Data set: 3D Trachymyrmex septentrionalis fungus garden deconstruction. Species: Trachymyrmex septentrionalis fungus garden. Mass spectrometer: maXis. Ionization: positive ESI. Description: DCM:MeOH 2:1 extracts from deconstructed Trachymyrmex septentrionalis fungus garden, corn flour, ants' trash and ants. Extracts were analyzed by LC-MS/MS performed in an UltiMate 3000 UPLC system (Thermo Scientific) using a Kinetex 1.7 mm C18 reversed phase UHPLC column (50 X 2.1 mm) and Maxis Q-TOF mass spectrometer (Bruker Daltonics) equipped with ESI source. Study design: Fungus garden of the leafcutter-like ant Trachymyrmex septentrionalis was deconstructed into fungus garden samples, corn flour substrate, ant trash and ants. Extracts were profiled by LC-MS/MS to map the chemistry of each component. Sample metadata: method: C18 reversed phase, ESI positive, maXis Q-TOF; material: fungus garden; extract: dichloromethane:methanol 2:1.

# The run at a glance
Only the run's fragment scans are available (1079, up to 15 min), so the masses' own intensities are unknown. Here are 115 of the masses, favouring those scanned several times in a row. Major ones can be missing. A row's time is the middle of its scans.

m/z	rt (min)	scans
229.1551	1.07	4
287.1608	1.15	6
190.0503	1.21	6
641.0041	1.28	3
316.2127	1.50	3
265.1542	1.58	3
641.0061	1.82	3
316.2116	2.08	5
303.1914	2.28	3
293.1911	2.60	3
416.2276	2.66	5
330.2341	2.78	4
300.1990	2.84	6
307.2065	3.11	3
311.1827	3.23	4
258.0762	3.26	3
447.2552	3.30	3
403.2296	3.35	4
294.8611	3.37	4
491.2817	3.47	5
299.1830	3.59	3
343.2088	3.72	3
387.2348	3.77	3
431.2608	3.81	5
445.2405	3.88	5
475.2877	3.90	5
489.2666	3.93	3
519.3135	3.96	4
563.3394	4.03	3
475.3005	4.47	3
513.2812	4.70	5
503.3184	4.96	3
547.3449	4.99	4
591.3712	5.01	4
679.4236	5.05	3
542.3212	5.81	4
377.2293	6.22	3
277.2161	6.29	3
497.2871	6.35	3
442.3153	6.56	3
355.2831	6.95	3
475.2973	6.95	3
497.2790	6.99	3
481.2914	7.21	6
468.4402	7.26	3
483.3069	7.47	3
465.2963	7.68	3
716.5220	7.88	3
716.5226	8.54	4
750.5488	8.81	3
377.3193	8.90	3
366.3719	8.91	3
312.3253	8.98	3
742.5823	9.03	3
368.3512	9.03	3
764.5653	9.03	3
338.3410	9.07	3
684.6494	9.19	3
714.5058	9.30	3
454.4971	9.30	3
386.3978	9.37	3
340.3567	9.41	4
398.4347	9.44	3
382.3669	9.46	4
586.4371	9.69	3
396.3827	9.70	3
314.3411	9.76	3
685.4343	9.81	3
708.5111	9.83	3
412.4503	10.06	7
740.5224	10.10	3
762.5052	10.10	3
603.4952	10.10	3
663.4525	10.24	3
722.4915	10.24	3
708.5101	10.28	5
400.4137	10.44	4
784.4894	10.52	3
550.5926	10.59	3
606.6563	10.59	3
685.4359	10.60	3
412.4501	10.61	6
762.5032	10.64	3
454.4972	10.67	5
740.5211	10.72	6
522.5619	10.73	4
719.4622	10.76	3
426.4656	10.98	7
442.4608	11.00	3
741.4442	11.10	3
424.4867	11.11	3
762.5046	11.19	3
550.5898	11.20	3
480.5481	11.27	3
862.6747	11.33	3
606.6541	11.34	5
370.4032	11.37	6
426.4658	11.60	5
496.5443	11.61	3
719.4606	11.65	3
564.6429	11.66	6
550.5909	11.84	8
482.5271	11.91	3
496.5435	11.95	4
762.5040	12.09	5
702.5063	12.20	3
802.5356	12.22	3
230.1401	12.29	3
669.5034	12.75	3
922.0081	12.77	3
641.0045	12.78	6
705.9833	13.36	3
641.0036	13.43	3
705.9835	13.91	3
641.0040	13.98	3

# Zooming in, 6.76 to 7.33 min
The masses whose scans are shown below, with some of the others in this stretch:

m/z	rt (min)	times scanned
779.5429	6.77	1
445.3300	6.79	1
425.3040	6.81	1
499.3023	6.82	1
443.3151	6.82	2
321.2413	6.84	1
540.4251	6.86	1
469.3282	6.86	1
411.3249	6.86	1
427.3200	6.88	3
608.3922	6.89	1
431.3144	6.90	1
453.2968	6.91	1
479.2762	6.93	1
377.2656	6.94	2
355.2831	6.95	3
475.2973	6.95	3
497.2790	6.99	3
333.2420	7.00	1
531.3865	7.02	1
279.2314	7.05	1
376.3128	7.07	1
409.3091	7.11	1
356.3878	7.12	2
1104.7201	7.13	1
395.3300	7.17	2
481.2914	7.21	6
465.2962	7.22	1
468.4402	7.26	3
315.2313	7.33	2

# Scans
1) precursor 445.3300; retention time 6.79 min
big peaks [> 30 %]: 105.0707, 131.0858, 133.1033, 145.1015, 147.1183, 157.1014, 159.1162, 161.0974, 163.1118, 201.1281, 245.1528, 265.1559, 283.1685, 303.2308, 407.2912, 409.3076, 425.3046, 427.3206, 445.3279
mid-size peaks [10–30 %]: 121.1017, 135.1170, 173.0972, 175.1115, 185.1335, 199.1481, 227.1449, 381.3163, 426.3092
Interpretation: Composition C28H45O4+; not identified further. Estimated probability 1.00.
Peak assignments:
105.0707 C8H9+
121.1017 C9H13+
131.0858 C10H11+
135.1170 C10H15+
145.1015 C11H13+
147.1183 C11H15+
157.1014 C12H13+
161.0974 C11H13O+
163.1118 C11H15O+
173.0972 C12H13O+
175.1115 C12H15O+
185.1335 C14H17+
199.1481 C15H19+
201.1281 C14H17O+
227.1449 C16H19O+
245.1528 C16H21O2+
381.3163 C27H41O+
427.3206 C28H43O3+
445.3279 C28H45O4+ (precursor)

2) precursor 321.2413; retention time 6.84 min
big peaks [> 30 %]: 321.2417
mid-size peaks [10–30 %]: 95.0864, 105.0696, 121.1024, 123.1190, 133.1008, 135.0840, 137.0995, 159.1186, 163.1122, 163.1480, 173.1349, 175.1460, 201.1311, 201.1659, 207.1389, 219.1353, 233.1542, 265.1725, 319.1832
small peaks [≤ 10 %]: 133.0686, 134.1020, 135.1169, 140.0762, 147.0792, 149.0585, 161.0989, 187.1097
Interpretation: Composition C20H33O3+; not identified further. This scan alone may not settle the call.

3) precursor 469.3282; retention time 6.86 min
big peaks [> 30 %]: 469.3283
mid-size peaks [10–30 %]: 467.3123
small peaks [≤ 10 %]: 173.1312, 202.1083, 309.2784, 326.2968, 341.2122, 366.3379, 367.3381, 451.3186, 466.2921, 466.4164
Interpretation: Tentative composition C28H46NaO4+. This scan alone may not settle the call.

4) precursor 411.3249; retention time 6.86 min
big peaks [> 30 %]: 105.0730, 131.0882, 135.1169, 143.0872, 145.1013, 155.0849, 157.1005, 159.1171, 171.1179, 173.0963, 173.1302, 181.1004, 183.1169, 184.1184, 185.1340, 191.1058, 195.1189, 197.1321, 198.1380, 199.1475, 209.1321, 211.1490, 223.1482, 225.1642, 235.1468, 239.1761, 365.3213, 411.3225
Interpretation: Neutral losses: CH2O2 to 365.3213. Low-mass fragments fit 171.1179 C13H15+, 159.1171 C12H15+, 145.1013 C11H13+, 135.1169 C10H15+. Candidate ion formulas, none certain: C26H44NaO2+, score 0.13. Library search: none.

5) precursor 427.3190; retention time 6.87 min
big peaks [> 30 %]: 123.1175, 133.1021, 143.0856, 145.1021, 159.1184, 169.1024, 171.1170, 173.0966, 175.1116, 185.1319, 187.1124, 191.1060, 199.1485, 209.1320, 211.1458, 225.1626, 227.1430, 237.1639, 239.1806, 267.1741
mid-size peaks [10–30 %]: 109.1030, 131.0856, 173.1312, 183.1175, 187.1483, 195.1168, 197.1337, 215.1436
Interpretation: Composition C28H43O3+; not identified further. Estimated probability 0.96.
Peak assignments:
123.1175 C9H15+
131.0856 C10H11+
133.1021 C10H13+
143.0856 C11H11+
145.1021 C11H13+
159.1184 C12H15+
169.1024 C13H13+
171.1170 C13H15+
173.0966 C12H13O+
175.1116 C12H15O+
183.1175 C14H15+
185.1319 C14H17+
187.1124 C13H15O+
187.1483 C14H19+
191.1060 C12H15O2+
195.1168 C15H15+
197.1337 C15H17+
199.1485 C15H19+
209.1320 C16H17+
215.1436 C15H19O+
227.1430 C16H19O+
237.1639 C18H21+
239.1806 C18H23+
267.1741 C19H23O+

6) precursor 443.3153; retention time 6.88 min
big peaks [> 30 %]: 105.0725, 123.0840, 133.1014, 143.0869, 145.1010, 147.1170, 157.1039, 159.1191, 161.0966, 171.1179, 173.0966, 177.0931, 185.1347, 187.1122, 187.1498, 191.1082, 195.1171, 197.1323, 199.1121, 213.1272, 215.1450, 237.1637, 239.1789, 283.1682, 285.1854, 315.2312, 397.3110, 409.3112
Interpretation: Tentative composition C28H43O4+. Estimated probability 0.88.
Peak assignments:
133.1014 C10H13+
143.0869 C11H11+
145.1010 C11H13+
147.1170 C11H15+
161.0966 C11H13O+
171.1179 C13H15+
173.0966 C12H13O+
187.1122 C13H15O+
187.1498 C14H19+
191.1082 C12H15O2+
195.1171 C15H15+
197.1323 C15H17+
199.1121 C14H15O+
213.1272 C15H17O+
215.1450 C15H19O+
237.1637 C18H21+
239.1789 C18H23+
285.1854 C19H25O2+
315.2312 C21H31O2+
397.3110 C27H41O2+

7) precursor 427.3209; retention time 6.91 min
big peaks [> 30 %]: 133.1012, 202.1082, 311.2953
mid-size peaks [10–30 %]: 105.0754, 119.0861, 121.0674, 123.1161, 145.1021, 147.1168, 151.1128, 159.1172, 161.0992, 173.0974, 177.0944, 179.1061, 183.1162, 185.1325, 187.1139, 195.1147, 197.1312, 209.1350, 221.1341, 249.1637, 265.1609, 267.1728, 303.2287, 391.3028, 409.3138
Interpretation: Tentative composition C28H43O3+. Estimated probability 0.81.
Peak assignments:
119.0861 C9H11+
133.1012 C10H13+
145.1021 C11H13+
147.1168 C11H15+
151.1128 C10H15O+
159.1172 C12H15+
173.0974 C12H13O+
179.1061 C11H15O2+
185.1325 C14H17+
221.1341 C17H17+
311.2953 C20H39O2+
391.3028 C28H39O+
409.3138 C28H41O2+
Chance of each structure for C28H42O3 [M+H]+:
C=C(C)C(C)C=CC(C)C1CCC2C1(C)CCC1C23C=CC2(CC(O)CCC12C)OO3: 0.06
C=C(C=CC(C)C1CCC2C1(C)CCC1C23C=CC2(CC(O)CCC12C)OO3)C(C)C: 0.03
Stoloniferone O, CC(C)C(C)C=CC(C)C1CCC2C3CC(O)C4=CC=CC(=O)C4(C)C3C(O)CC12C: 0.03
not listed: 0.88

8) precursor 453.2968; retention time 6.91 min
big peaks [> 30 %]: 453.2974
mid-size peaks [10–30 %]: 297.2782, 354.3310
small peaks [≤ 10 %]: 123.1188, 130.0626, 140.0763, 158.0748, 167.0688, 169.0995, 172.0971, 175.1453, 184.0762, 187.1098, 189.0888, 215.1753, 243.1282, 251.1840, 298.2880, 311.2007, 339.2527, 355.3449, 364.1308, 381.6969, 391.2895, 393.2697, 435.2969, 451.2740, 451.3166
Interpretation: Composition C27H42NaO4+; not identified further. Another ion of the same compound would help confirm this.

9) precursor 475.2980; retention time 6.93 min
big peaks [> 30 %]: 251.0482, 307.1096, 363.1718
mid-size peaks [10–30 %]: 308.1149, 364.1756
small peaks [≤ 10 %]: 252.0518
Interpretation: Likely formula C28H43O4P ([M+H]+, ion C28H44O4P+). Estimated probability 0.90. Class: Organic phosphoric acids and derivatives.
Peak assignments:
251.0482 C12H12O4P+
307.1096 C16H20O4P+
363.1718 C20H28O4P+

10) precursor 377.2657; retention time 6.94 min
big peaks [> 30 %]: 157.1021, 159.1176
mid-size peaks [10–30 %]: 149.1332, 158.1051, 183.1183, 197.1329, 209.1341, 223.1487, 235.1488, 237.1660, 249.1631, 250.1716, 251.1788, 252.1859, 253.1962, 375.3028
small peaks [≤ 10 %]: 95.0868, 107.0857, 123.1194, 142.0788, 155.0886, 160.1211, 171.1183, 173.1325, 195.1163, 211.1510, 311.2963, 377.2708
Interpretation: Likely the lipid MG 18:2 (C21H38O4, [M+Na]+). Another ion of the same compound would help confirm this. Estimated probability 0.90.
Peak assignments:
95.0868 C7H11+
107.0857 C8H11+
149.1332 C11H17+
157.1021 C12H13+
159.1176 C12H15+
171.1183 C13H15+
173.1325 C13H17+
183.1183 C14H15+
197.1329 C15H17+
253.1962 C19H25+
377.2708 C21H38NaO4+ (precursor)

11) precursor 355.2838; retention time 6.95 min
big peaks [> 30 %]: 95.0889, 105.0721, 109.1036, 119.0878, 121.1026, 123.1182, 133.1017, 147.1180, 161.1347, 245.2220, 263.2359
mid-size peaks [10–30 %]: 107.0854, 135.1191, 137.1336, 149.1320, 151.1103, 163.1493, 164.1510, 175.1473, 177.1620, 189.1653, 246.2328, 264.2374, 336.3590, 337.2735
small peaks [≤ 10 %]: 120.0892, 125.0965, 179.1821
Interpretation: Appears at about the same time as scan 10, and together they fit one molecule, C21H38O4, as [M+Na]+ there and [M+H]+ here. The ion is then C21H39O4+.

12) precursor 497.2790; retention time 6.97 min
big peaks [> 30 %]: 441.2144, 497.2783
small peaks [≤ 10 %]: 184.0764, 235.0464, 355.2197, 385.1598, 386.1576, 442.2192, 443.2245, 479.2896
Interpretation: Comes out with scan 9, and together they fit one molecule, C28H43O4P, as [M+H]+ there and [M+Na]+ here. Without that clue: Tentative composition C24H41N4O5S+. This scan alone may not settle the call.

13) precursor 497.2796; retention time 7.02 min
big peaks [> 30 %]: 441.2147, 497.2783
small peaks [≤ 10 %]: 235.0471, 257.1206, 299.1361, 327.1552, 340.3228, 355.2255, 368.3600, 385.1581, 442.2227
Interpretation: Comes out with scan 9, and together they fit one molecule, C28H43O4P, as [M+H]+ there and [M+Na]+ here. Going by this scan only: Tentative composition C24H41N4O5S+. This scan alone may not settle the call.

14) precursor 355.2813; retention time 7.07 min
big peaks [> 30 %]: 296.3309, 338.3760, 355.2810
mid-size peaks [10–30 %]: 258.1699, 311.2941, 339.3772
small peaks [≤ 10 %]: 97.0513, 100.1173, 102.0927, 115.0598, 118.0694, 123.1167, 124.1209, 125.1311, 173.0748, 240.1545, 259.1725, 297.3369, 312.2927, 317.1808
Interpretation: Elutes with scan 10, and together they fit one molecule, C21H38O4, as [M+Na]+ there and [M+H]+ here. Going by this scan only: Neutral losses: CO2 to 311.2941. Low-mass fragments fit 123.1167 C9H15+, 102.0927 C5H12NO+. No confident formula. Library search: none.

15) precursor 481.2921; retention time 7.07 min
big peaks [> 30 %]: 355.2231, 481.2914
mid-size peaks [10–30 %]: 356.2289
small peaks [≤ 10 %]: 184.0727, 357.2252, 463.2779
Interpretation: Tentative composition C28H42NaO5+. This scan alone may not settle the call.

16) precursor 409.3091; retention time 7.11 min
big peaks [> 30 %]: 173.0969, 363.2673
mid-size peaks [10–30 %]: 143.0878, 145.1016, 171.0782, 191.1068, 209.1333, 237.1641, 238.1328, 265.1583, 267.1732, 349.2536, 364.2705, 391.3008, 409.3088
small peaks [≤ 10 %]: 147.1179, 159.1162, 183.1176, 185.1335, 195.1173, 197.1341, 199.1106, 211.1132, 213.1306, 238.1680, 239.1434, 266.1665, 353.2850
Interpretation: Tentative composition C28H41O2+. This scan alone may not settle the call. Estimated probability 0.88.
Peak assignments:
145.1016 C11H13+
147.1179 C11H15+
173.0969 C12H13O+
183.1176 C14H15+
185.1335 C14H17+
191.1068 C12H15O2+
195.1173 C15H15+
197.1341 C15H17+
209.1333 C16H17+
211.1132 C15H15O+
237.1641 C18H21+
239.1434 C17H19O+
265.1583 C19H21O+
349.2536 C25H33O+
353.2850 C25H37O+
363.2673 C26H35O+
391.3008 C28H39O+
409.3088 C28H41O2+ (precursor)

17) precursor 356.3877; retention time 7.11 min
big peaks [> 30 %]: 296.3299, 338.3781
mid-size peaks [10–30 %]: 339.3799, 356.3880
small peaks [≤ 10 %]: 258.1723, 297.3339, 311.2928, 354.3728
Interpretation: Likely formula C23H49NO ([M+H]+, ion C23H50NO+). Estimated probability 0.94.
Peak assignments:
338.3781 C23H48N+
356.3880 C23H50NO+ (precursor)

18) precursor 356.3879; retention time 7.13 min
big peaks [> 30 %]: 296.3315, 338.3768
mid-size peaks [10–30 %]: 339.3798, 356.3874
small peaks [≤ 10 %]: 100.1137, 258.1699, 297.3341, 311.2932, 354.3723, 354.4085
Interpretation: Composition C23H50NO+; not identified further. This scan alone may not settle the call.

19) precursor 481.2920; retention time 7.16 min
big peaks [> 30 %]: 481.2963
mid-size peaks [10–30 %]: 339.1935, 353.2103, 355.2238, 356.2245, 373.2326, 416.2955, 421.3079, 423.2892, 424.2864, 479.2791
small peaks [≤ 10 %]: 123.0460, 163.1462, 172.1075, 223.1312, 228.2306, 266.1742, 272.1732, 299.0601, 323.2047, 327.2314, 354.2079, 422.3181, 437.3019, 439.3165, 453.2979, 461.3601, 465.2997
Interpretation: Tentative composition C28H42NaO5+. This scan alone may not settle the call.

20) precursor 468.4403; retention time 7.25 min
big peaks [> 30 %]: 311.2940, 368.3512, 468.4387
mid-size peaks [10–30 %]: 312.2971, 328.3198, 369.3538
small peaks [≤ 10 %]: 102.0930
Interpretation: Tentatively CCCCCCCCCCCCCCCCCC(=O)OCCN1C(C)(C)CC(O)CC1(C)C or a related isomer (C29H57NO3, [M+H]+). Estimated probability 0.63.
Peak assignments:
311.2940 C20H39O2+
368.3512 C23H46NO2+
468.4387 C29H58NO3+ (precursor)

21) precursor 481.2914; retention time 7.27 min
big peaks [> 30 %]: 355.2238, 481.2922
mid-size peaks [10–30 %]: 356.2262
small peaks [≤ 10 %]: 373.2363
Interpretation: Likely formula C28H42O5 ([M+Na]+, ion C28H42NaO5+). This scan alone may not settle the call. Estimated probability 0.73.
Peak assignments:
355.2238 C21H32NaO3+
481.2922 C28H42NaO5+ (precursor)
Chance of each structure for C28H42O5 [M+Na]+:
Chaxine B, CC(C)C(C)C=CC(C)C1CCC2C(=CC(=O)OC3(C)CCC(O)CC3=O)C(=O)CCC21C: 0.29
not listed: 0.71

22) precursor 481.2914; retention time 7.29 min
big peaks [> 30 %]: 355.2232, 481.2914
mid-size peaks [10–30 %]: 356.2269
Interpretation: Likely formula C28H42O5 ([M+Na]+, ion C28H42NaO5+). This scan alone may not settle the call. Estimated probability 0.72.
Peak assignments:
355.2232 C21H32NaO3+
481.2914 C28H42NaO5+ (precursor)
Chance of each structure for C28H42O5 [M+Na]+:
Chaxine B, CC(C)C(C)C=CC(C)C1CCC2C(=CC(=O)OC3(C)CCC(O)CC3=O)C(=O)CCC21C: 0.29
not listed: 0.71

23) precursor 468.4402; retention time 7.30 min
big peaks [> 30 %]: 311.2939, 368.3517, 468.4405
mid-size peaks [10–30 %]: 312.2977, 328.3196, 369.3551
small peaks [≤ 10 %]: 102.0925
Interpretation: Tentatively CCCCCCCCCCCCCCCCCC(=O)OCCN1C(C)(C)CC(O)CC1(C)C or a related isomer (C29H57NO3, [M+H]+). Estimated probability 0.63.
Peak assignments:
102.0925 C5H12NO+
311.2939 C20H39O2+
368.3517 C23H46NO2+
468.4405 C29H58NO3+ (precursor)

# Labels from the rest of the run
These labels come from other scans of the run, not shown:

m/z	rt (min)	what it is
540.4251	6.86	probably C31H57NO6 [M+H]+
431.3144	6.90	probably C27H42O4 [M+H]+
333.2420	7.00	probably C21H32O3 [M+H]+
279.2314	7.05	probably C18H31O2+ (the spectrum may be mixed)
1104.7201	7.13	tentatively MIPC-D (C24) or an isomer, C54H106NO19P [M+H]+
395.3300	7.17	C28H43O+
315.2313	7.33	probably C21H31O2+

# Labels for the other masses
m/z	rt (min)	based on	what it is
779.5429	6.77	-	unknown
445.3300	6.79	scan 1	C28H45O4+
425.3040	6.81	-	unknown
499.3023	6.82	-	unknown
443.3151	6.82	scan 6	tentatively C28H43O4+
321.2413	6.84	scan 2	probably C20H33O3+
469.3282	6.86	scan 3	tentatively C28H46NaO4+
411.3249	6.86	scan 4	unknown
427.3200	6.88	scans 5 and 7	C28H43O3+
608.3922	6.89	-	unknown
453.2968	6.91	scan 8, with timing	probably [M+Na]+ of the molecule that gives 431.3144 (C27H42O4)
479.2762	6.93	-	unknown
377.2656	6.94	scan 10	likely MG 18:2, C21H38O4 [M+Na]+
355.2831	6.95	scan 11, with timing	probably [M+H]+ of the molecule that gives 377.2656 (likely MG 18:2)
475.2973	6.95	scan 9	probably C28H43O4P [M+H]+
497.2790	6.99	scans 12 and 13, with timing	tentatively C24H41N4O5S+, though it may just be [M+Na]+ of the molecule that gives 475.2973 (C28H43O4P)
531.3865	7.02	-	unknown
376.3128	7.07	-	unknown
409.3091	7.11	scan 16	tentatively C28H41O2+
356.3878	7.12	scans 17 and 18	probably C23H49NO [M+H]+
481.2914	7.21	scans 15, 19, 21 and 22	probably C28H42O5 [M+Na]+
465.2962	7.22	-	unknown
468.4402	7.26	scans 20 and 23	tentatively CCCCCCCCCCCCCCCCCC(=O)OCCN1C(C)(C)CC(O)CC1(C)C or an isomer, C29H57NO3 [M+H]+, usually a lab contaminant

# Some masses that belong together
- At 6.90 min, 2 masses probably come from one molecule, C27H42O4: 431.3144 [M+H]+ and 453.2968 [M+Na]+.
- At 6.94 min, 2 masses probably come from one molecule, likely MG 18:2 (C21H38O4): 377.2656 [M+Na]+ and 355.2831 [M+H]+.